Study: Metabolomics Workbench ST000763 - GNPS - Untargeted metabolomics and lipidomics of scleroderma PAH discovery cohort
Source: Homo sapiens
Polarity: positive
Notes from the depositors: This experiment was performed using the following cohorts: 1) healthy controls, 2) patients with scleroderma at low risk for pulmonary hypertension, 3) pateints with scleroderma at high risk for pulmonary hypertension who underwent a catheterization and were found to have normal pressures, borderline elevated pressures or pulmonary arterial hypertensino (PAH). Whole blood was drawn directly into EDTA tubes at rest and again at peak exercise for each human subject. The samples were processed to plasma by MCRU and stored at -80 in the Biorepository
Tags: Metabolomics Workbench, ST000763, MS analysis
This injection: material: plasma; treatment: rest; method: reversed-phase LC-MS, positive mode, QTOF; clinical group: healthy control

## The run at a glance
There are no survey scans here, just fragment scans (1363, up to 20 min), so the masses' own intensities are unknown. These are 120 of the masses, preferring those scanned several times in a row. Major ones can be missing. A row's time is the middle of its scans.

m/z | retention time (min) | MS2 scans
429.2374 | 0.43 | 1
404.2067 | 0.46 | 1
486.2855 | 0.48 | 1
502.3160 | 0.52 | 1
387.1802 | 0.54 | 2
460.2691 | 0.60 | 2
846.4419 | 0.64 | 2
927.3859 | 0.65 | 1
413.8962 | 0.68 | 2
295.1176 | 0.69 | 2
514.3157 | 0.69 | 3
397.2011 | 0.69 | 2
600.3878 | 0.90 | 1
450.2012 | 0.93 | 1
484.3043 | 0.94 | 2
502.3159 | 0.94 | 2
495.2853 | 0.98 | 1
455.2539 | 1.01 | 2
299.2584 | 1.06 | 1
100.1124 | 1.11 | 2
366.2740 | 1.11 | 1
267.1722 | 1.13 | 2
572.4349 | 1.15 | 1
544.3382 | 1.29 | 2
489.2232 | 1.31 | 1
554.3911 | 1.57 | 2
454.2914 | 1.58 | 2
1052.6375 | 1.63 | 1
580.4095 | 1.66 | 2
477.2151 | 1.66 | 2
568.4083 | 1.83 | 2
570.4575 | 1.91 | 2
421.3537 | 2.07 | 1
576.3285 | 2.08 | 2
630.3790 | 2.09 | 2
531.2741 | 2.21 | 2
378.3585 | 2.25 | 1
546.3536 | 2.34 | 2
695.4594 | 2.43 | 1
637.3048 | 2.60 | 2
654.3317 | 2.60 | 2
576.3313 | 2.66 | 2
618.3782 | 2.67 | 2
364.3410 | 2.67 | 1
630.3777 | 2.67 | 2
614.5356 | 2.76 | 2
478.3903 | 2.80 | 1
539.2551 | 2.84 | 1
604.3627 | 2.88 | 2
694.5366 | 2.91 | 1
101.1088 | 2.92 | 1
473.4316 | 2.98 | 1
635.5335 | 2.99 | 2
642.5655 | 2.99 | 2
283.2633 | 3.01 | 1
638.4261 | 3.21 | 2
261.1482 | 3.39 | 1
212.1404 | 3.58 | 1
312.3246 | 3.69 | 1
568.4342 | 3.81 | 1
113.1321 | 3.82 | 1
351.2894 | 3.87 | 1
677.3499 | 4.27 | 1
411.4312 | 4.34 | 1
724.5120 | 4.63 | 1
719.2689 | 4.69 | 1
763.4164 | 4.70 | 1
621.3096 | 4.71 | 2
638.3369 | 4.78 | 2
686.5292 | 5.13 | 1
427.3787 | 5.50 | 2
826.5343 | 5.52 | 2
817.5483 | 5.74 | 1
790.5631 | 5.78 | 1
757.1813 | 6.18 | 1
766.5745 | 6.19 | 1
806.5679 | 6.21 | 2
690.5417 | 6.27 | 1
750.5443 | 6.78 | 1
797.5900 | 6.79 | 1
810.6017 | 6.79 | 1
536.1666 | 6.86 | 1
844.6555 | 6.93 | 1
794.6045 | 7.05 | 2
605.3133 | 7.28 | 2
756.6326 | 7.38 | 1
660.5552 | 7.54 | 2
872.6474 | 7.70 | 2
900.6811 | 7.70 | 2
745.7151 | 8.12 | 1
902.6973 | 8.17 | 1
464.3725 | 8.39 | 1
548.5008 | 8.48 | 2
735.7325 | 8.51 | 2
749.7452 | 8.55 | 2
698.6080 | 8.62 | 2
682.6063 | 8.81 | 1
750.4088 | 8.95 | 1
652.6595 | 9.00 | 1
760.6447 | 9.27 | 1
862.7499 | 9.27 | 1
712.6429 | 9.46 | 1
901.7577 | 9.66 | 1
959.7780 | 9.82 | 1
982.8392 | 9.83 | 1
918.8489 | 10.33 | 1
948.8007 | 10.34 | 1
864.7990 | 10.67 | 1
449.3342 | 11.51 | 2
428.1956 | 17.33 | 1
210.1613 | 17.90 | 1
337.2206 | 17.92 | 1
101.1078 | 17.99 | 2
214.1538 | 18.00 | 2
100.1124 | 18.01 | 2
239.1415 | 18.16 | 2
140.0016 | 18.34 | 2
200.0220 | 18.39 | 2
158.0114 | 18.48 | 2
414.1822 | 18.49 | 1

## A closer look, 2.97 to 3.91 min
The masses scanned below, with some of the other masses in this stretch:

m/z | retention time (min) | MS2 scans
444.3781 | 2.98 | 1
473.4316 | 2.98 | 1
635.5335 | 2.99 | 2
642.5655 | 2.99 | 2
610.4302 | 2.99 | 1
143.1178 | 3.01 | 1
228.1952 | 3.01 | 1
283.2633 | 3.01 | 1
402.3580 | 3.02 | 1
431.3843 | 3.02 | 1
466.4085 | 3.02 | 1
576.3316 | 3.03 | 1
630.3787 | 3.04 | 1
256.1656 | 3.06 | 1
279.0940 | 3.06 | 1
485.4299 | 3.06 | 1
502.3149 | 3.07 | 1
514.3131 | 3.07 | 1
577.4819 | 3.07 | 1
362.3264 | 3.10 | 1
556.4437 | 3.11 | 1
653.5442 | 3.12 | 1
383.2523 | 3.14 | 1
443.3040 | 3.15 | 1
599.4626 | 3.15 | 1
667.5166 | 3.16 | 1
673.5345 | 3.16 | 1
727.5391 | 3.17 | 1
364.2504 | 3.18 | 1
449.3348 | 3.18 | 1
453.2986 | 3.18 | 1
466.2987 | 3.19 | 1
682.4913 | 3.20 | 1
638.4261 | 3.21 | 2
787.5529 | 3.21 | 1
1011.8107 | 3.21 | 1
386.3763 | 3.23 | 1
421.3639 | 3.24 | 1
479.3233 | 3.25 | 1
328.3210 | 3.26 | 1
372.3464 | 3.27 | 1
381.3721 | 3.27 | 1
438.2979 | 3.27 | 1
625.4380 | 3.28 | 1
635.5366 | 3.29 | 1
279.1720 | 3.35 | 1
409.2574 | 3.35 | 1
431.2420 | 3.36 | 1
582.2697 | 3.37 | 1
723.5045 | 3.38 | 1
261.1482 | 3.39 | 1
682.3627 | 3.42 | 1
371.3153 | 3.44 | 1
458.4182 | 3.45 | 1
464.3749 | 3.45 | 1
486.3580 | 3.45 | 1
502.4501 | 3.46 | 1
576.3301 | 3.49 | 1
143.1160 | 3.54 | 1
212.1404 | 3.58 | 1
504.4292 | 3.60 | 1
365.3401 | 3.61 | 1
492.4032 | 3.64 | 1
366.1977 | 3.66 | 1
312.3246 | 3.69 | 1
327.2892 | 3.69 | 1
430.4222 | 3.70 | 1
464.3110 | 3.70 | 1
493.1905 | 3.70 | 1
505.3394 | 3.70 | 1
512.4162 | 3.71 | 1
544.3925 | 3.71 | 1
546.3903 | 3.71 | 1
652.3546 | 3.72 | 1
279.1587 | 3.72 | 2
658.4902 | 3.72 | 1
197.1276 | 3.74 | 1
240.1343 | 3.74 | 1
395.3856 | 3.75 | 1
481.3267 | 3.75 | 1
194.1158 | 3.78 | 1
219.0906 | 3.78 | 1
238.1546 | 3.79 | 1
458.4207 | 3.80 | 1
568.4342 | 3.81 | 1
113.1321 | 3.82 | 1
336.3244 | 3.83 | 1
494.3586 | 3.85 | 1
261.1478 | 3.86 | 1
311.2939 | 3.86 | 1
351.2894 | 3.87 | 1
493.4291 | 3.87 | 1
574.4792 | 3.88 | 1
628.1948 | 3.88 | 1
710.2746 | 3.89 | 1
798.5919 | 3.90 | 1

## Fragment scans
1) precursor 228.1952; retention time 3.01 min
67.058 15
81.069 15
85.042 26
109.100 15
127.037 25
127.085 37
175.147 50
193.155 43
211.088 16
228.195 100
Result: Composition C13H26NO2+; not identified further.

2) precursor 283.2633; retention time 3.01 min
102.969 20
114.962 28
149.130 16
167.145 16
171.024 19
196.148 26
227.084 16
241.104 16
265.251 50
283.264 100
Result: Composition C18H35O2+; not identified further. Possibly formed in the source.

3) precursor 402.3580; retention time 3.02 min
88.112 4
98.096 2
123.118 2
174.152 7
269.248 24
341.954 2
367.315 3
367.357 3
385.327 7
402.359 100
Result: Ion formula probably C23H48NO4+. This scan alone may not settle the call.
Fragment ions: 402.359 precursor; 269.248 C17H33O2+; 123.118 C9H15+; 98.096 C6H12N+; 88.112 C5H14N+

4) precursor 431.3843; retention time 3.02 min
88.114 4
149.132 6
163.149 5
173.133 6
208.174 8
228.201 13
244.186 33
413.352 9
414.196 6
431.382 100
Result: Fragments with one fitting formula: 173.133 C13H17+, 163.149 C12H19+.

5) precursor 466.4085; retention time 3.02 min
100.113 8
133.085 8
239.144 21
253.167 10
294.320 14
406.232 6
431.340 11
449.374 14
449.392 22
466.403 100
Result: Fragments with one fitting formula: 100.113 C6H14N+.

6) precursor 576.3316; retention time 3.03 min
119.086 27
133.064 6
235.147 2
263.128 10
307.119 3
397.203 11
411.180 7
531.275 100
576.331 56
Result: Precursor loses C2H7N to 531.275. Fragments with one fitting formula: 119.086 C9H11+. Tentative formulas, best first: C35H46NO6+ 0.20.

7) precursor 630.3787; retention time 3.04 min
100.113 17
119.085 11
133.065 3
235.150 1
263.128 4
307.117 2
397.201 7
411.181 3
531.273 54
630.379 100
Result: Fragments with one fitting formula: 119.085 C9H11+, 100.113 C6H14N+. Tentative formulas, best first: C39H52NO6+ 0.25.

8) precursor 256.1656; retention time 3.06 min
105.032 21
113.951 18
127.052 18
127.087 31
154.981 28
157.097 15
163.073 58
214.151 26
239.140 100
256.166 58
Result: Precursor loses NH3 to 239.140. Tentative formulas, best first: C12H22N3O3+ 0.78. If right, neutral C12H21N3O3, [M+H]+. If C12H22N3O3+: peaks explained: 239.140 C12H19N2O3+, 157.097 C7H13N2O2+, 127.087 C6H11N2O+.

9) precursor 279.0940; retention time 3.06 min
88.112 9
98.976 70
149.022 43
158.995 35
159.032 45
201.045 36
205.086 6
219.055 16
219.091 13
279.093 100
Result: Composition C18H16OP+; not identified further. Some main peaks are unassigned, so the spectrum may be mixed.

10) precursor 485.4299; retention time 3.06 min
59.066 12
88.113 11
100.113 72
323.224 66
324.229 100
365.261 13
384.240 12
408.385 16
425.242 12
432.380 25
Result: Ion formula probably C28H57N2O4+. This scan alone may not settle the call.

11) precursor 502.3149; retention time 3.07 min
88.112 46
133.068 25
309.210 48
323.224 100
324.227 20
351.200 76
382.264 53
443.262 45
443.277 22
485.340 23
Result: Fragments with one fitting formula: 88.112 C5H14N+.

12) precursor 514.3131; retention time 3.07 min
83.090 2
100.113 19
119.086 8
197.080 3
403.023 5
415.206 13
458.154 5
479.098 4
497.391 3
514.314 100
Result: Fragments with one fitting formula: 119.086 C9H11+, 100.113 C6H14N+.

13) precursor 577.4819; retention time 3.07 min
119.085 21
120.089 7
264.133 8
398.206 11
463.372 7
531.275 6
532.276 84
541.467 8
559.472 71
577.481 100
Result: Ion formula probably C36H65O5+. This scan alone may not settle the call.

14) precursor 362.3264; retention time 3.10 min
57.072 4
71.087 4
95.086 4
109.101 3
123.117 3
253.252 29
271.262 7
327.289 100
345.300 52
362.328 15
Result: Likely the lipid MG 17:0 (C20H40O4, [M+NH4]+).
Fragment ions: 362.328 precursor; 345.300 C20H41O4+ (loss of NH3); 327.289 C20H39O3+ (loss of H2O + NH3); 271.262 C17H35O2+ (loss of C3H9NO2); 253.252 C17H33O+

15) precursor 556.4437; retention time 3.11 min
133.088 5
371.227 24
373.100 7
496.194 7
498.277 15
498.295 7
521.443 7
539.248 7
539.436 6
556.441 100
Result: Ion formula probably C28H62NO9+.

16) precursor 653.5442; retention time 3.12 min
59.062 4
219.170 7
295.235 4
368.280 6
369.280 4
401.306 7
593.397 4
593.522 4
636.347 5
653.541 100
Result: Precursor loses C2H4O2 to 593.522. Fragments with one fitting formula: 59.062 C2H7N2+.

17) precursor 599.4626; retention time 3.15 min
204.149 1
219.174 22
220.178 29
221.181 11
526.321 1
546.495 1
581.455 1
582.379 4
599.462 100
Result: Ion formula probably C36H64NaO5+. This ion alone may not settle the call.

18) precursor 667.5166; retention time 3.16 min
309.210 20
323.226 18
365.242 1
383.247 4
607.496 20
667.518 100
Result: Precursor loses C2H4O2 to 607.496. Tentative formulas, best first: C38H72N2O5P+ 0.09.

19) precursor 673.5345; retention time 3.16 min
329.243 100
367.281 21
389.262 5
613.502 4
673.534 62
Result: Tentative formulas, best first: C37H73N2O8+ 0.19.

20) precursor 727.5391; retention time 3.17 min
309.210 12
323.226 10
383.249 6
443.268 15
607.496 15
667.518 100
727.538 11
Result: Precursor loses C2H4O2 to 667.518. Tentative formulas, best first: C40H76N2O7P+ 0.17.

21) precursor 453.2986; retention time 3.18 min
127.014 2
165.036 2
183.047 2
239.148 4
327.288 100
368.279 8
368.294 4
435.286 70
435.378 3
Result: C22H46O7P+; most likely C22H45O7P as [M+H]+. No structure assigned.
Ranked candidates for C22H45O7P [M+H]+: 15% CCCCCCCCCCCCCCCCC(=O)OCC(O)COP(=O)(OC)OC (in silico); 85% none of these
Fragment ions: 435.286 C22H44O6P+ (loss of H2O); 327.288 C20H39O3+

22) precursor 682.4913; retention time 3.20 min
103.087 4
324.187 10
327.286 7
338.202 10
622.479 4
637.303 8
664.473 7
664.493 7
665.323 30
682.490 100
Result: Fragments with one fitting formula: 103.087 C4H11N2O+.

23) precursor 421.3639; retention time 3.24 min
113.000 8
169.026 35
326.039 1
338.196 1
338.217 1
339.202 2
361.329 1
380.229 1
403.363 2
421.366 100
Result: Composition C25H50NaO3+; not identified further. This ion alone may not settle the call.

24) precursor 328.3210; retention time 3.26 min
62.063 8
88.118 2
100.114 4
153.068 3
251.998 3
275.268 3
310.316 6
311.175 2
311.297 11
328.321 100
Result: Composition C20H42NO2+; not identified further.

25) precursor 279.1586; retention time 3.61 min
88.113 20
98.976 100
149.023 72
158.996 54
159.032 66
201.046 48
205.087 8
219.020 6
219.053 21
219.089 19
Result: Ion formula probably C16H23O4+. Possibly formed in the source. Some main peaks are unassigned, so the spectrum may be mixed.

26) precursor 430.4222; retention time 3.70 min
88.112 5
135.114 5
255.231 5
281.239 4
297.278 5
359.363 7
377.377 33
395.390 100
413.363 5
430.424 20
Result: Ion formula probably C26H56NO3+. This scan alone may not settle the call.
Fragment ions: 430.424 precursor; 395.390 C26H51O2+ (loss of H2O + NH3); 377.377 C26H49O+ (loss of 2 H2O + NH3); 88.112 C5H14N+

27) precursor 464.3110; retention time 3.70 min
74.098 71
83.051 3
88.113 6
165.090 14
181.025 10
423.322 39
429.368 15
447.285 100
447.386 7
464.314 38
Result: Precursor loses NH3 to 447.285. Fragments with one fitting formula: 88.113 C5H14N+.

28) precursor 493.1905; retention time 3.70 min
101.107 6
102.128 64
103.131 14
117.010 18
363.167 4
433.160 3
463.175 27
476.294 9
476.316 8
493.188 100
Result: Fragments with one fitting formula: 102.128 C6H16N+, 101.107 C5H13N2+.

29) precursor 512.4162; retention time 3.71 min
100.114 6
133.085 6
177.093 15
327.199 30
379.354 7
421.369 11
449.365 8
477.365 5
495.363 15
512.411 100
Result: No annotation.

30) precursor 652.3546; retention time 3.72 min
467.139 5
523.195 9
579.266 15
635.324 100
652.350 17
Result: Ion formula probably C34H56NO7P2+.
Fragment ions: 652.350 precursor; 635.324 C34H53O7P2+ (loss of NH3); 579.266 C30H45O7P2+ (loss of C4H11N); 467.139 C22H29O7P2+

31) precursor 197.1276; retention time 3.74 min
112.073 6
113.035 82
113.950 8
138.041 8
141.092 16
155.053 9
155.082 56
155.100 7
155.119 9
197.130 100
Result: Precursor loses C3H6 to 155.082. Fragments with one fitting formula: 155.119 C8H15N2O+, 141.092 C8H13O2+. Tentative formulas, best first: C10H17N2O2+ 0.32.

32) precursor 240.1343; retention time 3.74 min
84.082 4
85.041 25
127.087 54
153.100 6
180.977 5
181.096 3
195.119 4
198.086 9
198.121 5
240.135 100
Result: Fragments with one fitting formula: 85.041 C3H5N2O+, 84.082 C5H10N+. Tentative formulas, best first: C11H18N3O3+ 0.12.

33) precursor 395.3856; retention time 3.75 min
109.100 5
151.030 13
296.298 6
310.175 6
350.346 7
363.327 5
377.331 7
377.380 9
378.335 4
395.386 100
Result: Unassigned.

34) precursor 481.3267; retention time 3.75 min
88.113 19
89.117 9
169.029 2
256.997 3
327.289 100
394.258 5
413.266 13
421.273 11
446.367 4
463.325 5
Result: Precursor loses C5H8 to 413.266. Fragments with one fitting formula: 88.113 C5H14N+. Tentative formulas, best first: C26H45N2O6+ 0.18.

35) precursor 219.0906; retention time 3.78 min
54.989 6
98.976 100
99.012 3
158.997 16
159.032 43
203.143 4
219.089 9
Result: Likely metal adduct ion.

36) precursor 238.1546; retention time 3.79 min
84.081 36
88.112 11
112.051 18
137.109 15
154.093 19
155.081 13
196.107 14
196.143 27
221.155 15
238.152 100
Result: Precursor loses C2H2O to 196.143, C3H6 to 196.107. Fragments with one fitting formula: 137.109 C8H13N2+, 88.112 C5H14N+, 84.081 C5H10N+. Often a marker: 84.081 (lysine or pipecolate immonium); isomers are possible.

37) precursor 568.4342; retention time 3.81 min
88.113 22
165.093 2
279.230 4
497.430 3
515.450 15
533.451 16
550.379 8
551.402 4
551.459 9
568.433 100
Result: Fragments with one fitting formula: 88.113 C5H14N+.

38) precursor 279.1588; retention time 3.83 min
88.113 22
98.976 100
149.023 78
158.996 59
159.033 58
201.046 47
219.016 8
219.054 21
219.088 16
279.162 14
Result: Ion formula probably C16H23O4+. Possibly formed in the source. Some main peaks are unassigned, so the spectrum may be mixed.

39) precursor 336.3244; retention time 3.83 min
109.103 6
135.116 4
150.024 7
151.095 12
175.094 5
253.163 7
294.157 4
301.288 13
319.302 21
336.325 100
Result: Ion formula probably C22H42NO+.

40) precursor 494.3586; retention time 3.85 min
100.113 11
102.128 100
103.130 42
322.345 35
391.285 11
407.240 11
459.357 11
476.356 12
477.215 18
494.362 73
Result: Tentatively the lipid LPE O-20:1 (C25H52NO6P, [M+H]+). This scan alone may not settle the call.
Fragment ions: 494.362 precursor; 322.345 C22H44N+; 102.128 C6H16N+; 100.113 C6H14N+

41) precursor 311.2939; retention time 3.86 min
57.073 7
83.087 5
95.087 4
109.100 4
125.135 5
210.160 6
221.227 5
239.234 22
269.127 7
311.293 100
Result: Composition C20H39O2+; not identified further. This scan alone may not settle the call.

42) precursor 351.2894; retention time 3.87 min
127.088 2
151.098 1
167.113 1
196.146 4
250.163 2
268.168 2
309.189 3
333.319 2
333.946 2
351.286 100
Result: Ion formula probably C20H40NaO3+. This ion alone may not settle the call.

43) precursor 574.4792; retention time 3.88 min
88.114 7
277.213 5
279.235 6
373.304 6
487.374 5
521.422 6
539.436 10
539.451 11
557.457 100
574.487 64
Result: Composition C36H64NO4+; not identified further. This scan alone may not settle the call.
Fragment ions: 574.487 precursor; 557.457 C36H61O4+ (loss of NH3)

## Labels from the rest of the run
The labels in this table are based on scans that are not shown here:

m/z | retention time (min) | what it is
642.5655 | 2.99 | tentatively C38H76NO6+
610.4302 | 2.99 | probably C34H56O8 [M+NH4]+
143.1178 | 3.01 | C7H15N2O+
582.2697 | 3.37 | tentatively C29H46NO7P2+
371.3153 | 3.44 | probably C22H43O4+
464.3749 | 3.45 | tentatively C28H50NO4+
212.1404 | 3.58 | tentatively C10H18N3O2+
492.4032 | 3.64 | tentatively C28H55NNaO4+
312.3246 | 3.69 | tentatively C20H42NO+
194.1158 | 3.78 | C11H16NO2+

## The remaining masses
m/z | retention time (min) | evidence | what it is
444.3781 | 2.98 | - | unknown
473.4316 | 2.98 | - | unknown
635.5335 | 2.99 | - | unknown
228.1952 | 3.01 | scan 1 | probably C13H26NO2+
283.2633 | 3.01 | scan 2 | probably C18H35O2+
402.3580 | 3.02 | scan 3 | tentatively C23H48NO4+
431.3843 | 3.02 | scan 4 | unknown
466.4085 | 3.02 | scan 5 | unknown
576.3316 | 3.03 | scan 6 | unknown
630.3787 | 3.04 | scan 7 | unknown
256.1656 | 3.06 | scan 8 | unknown
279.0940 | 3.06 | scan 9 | probably C18H16OP+ (the spectrum may be mixed)
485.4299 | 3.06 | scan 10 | tentatively C28H57N2O4+
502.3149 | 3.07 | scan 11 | unknown
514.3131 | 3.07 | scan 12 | unknown
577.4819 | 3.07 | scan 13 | tentatively C36H65O5+
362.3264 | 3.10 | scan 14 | likely MG 17:0, C20H40O4 [M+NH4]+
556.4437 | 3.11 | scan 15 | tentatively C28H62NO9+
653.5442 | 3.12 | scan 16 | unknown
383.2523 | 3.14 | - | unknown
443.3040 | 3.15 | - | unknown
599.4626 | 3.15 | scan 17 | tentatively C36H64NaO5+
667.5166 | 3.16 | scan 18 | unknown
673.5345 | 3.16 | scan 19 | unknown
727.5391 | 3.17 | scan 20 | unknown
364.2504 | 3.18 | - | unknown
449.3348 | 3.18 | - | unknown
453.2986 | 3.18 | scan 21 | probably C22H45O7P [M+H]+
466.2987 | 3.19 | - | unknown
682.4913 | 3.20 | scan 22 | unknown
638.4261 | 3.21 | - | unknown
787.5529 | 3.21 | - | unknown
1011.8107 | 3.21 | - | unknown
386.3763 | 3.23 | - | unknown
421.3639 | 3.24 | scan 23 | probably C25H50NaO3+
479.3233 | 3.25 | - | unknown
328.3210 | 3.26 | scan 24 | probably C20H42NO2+
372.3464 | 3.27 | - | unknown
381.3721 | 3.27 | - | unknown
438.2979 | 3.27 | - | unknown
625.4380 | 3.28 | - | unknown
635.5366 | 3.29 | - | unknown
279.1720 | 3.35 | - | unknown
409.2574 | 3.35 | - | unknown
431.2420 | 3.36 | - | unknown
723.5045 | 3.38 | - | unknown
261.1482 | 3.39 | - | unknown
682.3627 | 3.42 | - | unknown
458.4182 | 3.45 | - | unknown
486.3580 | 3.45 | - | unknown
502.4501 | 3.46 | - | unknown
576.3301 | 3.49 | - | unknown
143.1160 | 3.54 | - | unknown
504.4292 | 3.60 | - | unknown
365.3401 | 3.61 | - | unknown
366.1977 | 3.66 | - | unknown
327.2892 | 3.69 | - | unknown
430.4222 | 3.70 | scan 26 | tentatively C26H56NO3+
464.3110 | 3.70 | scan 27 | unknown
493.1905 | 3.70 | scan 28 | unknown
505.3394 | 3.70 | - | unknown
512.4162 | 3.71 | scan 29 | unknown
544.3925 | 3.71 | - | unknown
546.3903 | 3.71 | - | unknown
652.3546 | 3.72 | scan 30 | tentatively C34H56NO7P2+
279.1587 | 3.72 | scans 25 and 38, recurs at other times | tentatively C16H23O4+ (the spectrum may be mixed) (perhaps background, or a peak's tail)
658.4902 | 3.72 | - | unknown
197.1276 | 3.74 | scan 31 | unknown
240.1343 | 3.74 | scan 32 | unknown
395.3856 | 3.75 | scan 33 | unknown
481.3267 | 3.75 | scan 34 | unknown
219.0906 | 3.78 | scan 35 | probably a metal adduct ion
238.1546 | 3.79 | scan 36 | unknown
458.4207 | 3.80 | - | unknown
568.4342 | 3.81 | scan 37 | unknown
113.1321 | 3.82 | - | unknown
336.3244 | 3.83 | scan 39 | tentatively C22H42NO+
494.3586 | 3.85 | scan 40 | tentatively LPE O-20:1, C25H52NO6P [M+H]+
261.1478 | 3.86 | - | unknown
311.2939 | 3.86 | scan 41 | probably C20H39O2+
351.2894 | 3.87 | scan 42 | tentatively C20H40NaO3+
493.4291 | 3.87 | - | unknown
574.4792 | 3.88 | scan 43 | probably C36H64NO4+
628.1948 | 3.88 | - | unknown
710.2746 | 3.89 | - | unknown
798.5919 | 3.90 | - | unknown